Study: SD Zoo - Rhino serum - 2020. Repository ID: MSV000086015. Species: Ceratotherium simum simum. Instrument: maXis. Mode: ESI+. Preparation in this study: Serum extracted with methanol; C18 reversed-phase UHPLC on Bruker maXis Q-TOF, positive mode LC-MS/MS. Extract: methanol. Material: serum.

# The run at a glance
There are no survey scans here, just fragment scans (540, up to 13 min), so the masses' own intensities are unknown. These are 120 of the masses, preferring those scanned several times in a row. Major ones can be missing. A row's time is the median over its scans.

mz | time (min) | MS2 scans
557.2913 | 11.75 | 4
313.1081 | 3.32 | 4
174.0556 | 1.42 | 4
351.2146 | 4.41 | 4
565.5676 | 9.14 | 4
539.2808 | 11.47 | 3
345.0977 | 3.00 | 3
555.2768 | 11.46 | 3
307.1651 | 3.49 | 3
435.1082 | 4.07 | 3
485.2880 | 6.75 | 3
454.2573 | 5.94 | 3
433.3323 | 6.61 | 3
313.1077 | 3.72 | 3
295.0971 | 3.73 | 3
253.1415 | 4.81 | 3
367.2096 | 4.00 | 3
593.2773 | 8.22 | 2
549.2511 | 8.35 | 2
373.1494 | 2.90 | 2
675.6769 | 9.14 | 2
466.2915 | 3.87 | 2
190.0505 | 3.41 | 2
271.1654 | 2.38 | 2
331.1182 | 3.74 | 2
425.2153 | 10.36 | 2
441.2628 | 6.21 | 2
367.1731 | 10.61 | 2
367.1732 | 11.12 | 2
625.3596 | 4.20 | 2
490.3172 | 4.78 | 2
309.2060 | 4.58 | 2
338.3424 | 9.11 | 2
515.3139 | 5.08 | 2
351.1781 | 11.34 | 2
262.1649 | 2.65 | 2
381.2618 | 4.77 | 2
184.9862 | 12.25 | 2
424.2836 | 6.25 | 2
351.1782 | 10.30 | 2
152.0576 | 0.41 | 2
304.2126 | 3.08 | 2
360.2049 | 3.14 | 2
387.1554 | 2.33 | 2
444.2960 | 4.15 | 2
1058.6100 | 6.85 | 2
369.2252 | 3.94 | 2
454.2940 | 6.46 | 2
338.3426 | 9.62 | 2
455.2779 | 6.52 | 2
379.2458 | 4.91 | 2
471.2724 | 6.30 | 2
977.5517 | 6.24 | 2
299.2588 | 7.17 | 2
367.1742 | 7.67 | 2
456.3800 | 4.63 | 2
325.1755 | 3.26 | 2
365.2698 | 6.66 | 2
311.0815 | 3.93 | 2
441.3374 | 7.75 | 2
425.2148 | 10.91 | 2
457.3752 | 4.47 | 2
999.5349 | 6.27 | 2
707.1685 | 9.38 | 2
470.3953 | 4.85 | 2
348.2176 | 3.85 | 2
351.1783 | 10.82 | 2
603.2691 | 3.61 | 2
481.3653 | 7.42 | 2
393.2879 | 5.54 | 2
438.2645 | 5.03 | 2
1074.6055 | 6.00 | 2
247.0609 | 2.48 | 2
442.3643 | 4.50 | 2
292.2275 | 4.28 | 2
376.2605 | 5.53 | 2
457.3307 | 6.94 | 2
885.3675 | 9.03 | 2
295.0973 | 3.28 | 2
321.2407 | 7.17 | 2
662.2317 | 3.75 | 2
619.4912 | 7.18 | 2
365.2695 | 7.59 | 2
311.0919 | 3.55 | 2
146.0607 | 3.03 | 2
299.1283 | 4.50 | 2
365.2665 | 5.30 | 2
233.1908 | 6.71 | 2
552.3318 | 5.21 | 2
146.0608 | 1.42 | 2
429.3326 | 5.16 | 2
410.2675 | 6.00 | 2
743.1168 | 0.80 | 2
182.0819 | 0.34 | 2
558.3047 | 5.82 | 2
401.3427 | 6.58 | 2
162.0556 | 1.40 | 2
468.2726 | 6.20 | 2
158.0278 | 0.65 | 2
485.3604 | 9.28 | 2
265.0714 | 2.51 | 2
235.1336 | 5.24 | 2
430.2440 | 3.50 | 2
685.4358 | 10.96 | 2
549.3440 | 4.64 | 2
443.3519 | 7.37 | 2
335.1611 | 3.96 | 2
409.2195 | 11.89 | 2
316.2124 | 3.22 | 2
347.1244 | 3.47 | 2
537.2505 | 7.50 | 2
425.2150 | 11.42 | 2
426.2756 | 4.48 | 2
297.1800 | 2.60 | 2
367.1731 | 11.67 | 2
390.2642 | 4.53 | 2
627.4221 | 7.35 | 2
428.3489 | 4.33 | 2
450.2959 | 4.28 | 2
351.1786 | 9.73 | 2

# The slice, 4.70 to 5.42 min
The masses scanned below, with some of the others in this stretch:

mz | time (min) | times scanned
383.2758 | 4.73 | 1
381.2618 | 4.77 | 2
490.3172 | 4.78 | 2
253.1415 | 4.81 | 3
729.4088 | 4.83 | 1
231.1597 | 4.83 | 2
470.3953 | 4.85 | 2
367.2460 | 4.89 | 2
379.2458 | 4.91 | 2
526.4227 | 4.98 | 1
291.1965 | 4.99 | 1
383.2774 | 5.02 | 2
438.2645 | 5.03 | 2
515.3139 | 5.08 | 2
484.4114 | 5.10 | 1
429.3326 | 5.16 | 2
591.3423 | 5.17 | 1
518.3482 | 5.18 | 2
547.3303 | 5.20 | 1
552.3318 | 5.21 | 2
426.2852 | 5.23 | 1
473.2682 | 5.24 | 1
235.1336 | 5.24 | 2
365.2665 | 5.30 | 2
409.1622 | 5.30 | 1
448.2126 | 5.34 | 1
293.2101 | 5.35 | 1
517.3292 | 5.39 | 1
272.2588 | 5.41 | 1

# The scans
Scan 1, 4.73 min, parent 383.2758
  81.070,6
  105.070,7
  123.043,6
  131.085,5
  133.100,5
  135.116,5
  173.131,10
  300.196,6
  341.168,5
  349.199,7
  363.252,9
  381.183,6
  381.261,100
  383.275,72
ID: By mass alone: 105.070 C8H9+, 81.070 C6H9+. Candidate ion formulas, none certain: C17H39N2O7+ 0.19. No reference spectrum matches.

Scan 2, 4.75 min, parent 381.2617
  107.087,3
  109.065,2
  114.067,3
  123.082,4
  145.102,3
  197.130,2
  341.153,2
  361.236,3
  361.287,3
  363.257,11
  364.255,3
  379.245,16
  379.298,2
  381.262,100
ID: By mass alone: 145.102 C11H13+, 123.082 C8H11O+, 107.087 C8H11+. Formula: undetermined. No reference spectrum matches.

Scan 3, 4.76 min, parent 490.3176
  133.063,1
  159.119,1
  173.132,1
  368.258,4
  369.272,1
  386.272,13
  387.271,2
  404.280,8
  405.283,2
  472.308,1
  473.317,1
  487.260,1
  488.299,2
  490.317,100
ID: Best ion formula, uncertain: C28H44NO6+. Confidence 0.55.
Assigned peaks:
  m/z 490.317 C28H44NO6+ precursor
  m/z 472.308 C28H42NO5+ loss of H2O
  m/z 404.280 C24H38NO4+ loss of C4H6O2
  m/z 386.272 C24H36NO3+
  m/z 159.119 C12H15+

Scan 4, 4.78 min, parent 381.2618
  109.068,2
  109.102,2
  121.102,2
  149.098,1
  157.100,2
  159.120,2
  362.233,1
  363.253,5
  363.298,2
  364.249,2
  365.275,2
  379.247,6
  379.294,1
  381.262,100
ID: Best ion formula, uncertain: C20H38NaO5+.

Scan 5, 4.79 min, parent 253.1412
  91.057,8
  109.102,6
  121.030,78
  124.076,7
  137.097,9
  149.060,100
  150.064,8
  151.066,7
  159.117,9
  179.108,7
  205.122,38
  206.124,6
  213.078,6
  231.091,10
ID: Composition C12H22NaO4+; not identified further. This ion alone may not settle the call.

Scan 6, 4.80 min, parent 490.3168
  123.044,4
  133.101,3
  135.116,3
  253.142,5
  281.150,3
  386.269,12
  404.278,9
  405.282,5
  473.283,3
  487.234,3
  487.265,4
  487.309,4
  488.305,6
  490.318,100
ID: Best ion formula, uncertain: C28H44NO6+. A better scan would help confirm this.

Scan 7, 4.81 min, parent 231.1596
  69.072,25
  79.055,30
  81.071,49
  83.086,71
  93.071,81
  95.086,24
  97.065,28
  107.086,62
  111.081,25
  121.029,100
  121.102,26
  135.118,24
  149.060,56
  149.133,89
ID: Composition C12H23O4+; not identified further. Confidence 1.00. Likely class: Fatty Acyls.
Assigned peaks:
  m/z 149.133 C11H17+
  m/z 135.118 C10H15+
  m/z 121.102 C9H13+
  m/z 111.081 C7H11O+
  m/z 107.086 C8H11+
  m/z 97.065 C6H9O+
  m/z 95.086 C7H11+
  m/z 93.071 C7H9+
  m/z 83.086 C6H11+
  m/z 81.071 C6H9+
  m/z 79.055 C6H7+

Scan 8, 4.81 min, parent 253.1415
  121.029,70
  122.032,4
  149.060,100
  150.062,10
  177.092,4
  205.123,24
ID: Composition C12H22NaO4+; not identified further. This ion alone may not settle the call.

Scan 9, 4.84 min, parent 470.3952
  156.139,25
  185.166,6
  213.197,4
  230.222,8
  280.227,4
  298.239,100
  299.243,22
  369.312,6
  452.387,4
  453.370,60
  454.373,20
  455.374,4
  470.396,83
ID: Best ion formula, uncertain: C26H52N3O4+. Confidence 0.60.
Assigned peaks:
  m/z 470.396 C26H52N3O4+ precursor
  m/z 453.370 C26H49N2O4+ loss of NH3
  m/z 369.312 C21H41N2O3+
  m/z 298.239 C17H32NO3+
  m/z 280.227 C17H30NO2+
  m/z 230.222 C12H28N3O+
  m/z 213.197 C12H25N2O+
  m/z 185.166 C10H21N2O+
  m/z 156.139 C9H18NO+

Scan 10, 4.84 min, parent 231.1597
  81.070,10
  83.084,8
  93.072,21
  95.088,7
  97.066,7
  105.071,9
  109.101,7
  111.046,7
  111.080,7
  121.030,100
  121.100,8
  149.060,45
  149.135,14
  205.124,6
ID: Composition C12H23O4+; not identified further. A better scan would help confirm this.

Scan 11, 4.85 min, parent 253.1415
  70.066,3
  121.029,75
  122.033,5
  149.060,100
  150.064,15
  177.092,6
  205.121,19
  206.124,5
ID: Composition C12H22NaO4+; not identified further. This ion alone may not settle the call.

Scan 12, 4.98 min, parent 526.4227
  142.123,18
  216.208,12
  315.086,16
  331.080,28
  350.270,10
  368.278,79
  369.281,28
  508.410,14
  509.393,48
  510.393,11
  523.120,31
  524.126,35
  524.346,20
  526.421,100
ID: Best ion formula, uncertain: C29H56N3O5+.

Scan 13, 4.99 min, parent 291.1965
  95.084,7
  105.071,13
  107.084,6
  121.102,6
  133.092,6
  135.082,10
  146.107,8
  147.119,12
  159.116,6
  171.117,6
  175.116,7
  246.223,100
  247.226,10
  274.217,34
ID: Best ion formula, uncertain: C18H27O3+. Much of the strong signal is not assigned to this ion.

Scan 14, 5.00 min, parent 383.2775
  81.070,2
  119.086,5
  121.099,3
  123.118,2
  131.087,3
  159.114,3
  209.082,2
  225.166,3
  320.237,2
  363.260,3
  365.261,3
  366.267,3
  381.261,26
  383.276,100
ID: By mass alone: 131.087 C10H11+, 123.118 C9H15+, 119.086 C9H11+, 81.070 C6H9+. Formula: undetermined. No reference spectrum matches.

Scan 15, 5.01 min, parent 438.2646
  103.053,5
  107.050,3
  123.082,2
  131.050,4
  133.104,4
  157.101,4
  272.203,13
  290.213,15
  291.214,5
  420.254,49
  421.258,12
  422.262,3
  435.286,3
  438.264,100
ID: C27H36NO4+; most likely C27H35NO4 as [M+H]+. No structure assigned. Confidence 0.70.
Assigned peaks:
  m/z 438.264 C27H36NO4+ precursor
  m/z 420.254 C27H34NO3+ loss of H2O
  m/z 290.213 C18H28NO2+
  m/z 272.203 C18H26NO+
  m/z 131.050 C9H7O+
  m/z 107.050 C7H7O+

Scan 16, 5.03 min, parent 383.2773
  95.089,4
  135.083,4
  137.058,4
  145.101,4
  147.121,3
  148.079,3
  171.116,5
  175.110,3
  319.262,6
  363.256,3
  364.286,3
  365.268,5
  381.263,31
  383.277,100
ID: Best ion formula, uncertain: C20H40NaO5+.

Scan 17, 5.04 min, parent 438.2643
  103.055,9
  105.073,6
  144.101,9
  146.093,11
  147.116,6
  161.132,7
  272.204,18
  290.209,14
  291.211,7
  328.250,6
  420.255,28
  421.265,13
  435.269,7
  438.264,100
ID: Best ion formula, uncertain: C27H36NO4+. Confidence 0.55.
Assigned peaks:
  m/z 438.264 C27H36NO4+ precursor
  m/z 421.265 C27H35NO3+•
  m/z 420.255 C27H34NO3+ loss of H2O
  m/z 291.211 C22H27+
  m/z 272.204 C18H26NO+
  m/z 161.132 C12H17+
  m/z 103.055 C8H7+

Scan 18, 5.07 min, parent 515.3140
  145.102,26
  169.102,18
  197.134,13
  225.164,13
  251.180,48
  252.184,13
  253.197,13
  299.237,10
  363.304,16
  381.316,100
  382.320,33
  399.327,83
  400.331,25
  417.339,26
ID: Best ion formula, uncertain: C27H48O7P+.

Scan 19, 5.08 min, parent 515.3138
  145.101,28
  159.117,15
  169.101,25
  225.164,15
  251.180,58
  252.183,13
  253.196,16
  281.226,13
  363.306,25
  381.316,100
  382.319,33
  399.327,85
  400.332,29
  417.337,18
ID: Best ion formula, uncertain: C27H48O7P+.

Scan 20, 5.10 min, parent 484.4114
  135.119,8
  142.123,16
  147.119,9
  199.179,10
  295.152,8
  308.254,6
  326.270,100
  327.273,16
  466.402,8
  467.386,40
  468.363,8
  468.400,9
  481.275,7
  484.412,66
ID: Best ion formula, uncertain: C27H54N3O4+. Confidence 0.57.
Assigned peaks:
  m/z 484.412 C27H54N3O4+ precursor
  m/z 467.386 C27H51N2O4+ loss of NH3
  m/z 466.402 C27H52N3O3+ loss of H2O
  m/z 326.270 C19H36NO3+
  m/z 147.119 C11H15+
  m/z 142.123 C8H16NO+

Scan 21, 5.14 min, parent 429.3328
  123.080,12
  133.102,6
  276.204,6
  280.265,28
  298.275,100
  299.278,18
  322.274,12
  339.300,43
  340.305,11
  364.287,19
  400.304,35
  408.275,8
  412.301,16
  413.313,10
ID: By mass alone: 133.102 C10H13+. Formula: undetermined. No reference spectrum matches.

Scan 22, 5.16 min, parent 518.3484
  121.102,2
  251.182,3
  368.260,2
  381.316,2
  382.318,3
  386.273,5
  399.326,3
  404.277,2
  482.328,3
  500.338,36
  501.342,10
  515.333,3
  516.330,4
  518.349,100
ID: Best ion formula, uncertain: C30H48NO6+. A better scan would help confirm this. Confidence 0.71.
Assigned peaks:
  m/z 518.349 C30H48NO6+ precursor
  m/z 500.338 C30H46NO5+ loss of H2O
  m/z 482.328 C30H44NO4+ loss of 2 H2O
  m/z 399.326 C27H43O2+
  m/z 386.273 C24H36NO3+
  m/z 381.316 C27H41O+
  m/z 368.260 C24H34NO2+
  m/z 251.182 C19H23+
  m/z 121.102 C9H13+

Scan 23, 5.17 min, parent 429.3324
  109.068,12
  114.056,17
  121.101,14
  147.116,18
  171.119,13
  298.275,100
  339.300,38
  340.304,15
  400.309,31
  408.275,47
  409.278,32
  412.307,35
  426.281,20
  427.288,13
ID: Precursor loses NH3 to 412.307. By mass alone: 171.119 C13H15+, 114.056 C5H8NO2+. Formula: undetermined. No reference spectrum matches.

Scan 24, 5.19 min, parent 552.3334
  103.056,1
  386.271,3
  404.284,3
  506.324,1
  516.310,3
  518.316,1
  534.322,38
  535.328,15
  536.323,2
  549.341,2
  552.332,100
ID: Best ion formula, uncertain: C33H46NO6+. Confidence 0.82.
Assigned peaks:
  m/z 552.332 C33H46NO6+ precursor
  m/z 534.322 C33H44NO5+ loss of H2O
  m/z 516.310 C33H42NO4+ loss of 2 H2O
  m/z 404.284 C24H38NO4+
  m/z 386.271 C24H36NO3+

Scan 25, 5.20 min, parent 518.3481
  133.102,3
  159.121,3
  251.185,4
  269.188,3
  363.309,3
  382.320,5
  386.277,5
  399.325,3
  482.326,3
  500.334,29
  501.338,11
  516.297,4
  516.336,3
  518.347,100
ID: Best ion formula, uncertain: C30H48NO6+. A better scan would help confirm this.

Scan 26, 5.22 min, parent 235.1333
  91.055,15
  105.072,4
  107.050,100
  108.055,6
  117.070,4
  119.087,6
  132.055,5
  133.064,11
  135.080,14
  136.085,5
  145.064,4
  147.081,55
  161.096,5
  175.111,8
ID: Composition C14H19O3+; not identified further. Confidence 1.00.
Assigned peaks:
  m/z 161.096 C11H13O+ loss of C3H6O2
  m/z 147.081 C10H11O+ loss of C4H8O2
  m/z 135.080 C9H11O+
  m/z 133.064 C9H9O+
  m/z 119.087 C9H11+
  m/z 117.070 C9H9+
  m/z 107.050 C7H7O+
  m/z 91.055 C7H7+

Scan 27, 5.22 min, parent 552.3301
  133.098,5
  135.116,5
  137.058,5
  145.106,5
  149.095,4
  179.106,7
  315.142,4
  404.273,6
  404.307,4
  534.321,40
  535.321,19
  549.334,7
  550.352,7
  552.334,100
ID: Best ion formula, uncertain: C31H47NNaO6+. Confidence 0.62.
Assigned peaks:
  m/z 552.334 C31H47NNaO6+ precursor
  m/z 534.321 C31H45NNaO5+ loss of H2O
  m/z 179.106 C9H16NaO2+
  m/z 149.095 C8H14NaO+
  m/z 137.058 C6H10NaO2+

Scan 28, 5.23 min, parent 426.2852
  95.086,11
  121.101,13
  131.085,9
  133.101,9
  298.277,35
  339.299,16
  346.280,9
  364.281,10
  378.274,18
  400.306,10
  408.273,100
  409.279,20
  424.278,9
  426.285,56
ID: Best ion formula, uncertain: C23H40NO6+. A better scan would help confirm this.

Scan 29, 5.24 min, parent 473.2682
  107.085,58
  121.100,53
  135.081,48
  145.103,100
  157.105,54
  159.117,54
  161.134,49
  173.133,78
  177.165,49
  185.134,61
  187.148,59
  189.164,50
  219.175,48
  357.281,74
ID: By mass alone: 173.133 C13H17+, 161.134 C12H17+, 159.117 C12H15+, 145.103 C11H13+. Formula: undetermined. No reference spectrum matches.

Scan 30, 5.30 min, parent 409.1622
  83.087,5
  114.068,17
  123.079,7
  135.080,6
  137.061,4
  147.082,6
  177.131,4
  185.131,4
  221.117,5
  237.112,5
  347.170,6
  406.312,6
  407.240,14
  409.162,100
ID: C22H26NaO6+; most likely C22H26O6 as [M+Na]+. No structure assigned. This ion alone may not settle the call. Confidence 0.72.
Assigned peaks:
  m/z 409.162 C22H26NaO6+ precursor
  m/z 147.082 C10H11O+
  m/z 137.061 C8H9O2+
  m/z 135.080 C9H11O+
  m/z 123.079 C6H12NaO+
  m/z 83.087 C6H11+

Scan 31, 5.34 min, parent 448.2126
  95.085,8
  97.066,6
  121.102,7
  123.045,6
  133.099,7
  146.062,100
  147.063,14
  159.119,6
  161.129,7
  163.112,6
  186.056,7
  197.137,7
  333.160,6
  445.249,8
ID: By mass alone: 123.045 C7H7O2+, 121.102 C9H13+. Formula: undetermined. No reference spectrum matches.

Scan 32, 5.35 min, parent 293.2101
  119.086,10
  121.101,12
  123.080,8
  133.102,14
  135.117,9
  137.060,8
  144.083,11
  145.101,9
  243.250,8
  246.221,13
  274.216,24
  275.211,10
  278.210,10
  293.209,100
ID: By mass alone: 135.117 C10H15+, 133.102 C10H13+, 121.101 C9H13+, 119.086 C9H11+. Formula: undetermined. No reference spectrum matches.

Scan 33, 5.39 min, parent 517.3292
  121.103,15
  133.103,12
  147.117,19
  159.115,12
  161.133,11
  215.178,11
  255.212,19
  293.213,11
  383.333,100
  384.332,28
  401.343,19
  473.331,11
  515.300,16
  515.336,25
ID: Composition C27H50O7P+; not identified further. Much of the strong signal is not assigned to this ion.

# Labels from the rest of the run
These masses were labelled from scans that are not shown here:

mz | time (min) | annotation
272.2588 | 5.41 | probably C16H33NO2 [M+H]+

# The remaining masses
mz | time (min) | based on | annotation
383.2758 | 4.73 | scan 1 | unassigned
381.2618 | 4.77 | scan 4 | tentatively C20H38NaO5+
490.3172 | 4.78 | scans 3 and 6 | tentatively C28H44NO6+
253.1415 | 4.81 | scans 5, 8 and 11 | probably C12H22NaO4+
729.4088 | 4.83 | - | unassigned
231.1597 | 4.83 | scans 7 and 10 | C12H23O4+
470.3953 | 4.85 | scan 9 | tentatively C26H52N3O4+
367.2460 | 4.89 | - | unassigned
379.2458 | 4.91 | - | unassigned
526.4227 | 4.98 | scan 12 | tentatively C29H56N3O5+
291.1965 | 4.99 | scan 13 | tentatively C18H27O3+ (the spectrum may be mixed)
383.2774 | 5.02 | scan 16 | tentatively C20H40NaO5+
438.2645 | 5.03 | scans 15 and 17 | probably C27H35NO4 [M+H]+
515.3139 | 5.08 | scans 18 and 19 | tentatively C27H48O7P+
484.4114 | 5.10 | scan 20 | tentatively C27H54N3O4+
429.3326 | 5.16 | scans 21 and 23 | unassigned
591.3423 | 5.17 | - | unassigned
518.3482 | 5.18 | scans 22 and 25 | tentatively C30H48NO6+
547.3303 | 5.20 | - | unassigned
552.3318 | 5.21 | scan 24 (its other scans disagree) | tentatively C33H46NO6+
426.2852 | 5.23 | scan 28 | tentatively C23H40NO6+
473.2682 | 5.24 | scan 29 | unassigned
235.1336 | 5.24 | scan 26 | C14H19O3+
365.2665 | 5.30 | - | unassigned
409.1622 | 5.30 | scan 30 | probably C22H26O6 [M+Na]+
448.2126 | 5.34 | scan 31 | unassigned
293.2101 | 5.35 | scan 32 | unassigned
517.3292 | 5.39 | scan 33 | probably C27H50O7P+ (the spectrum may be mixed)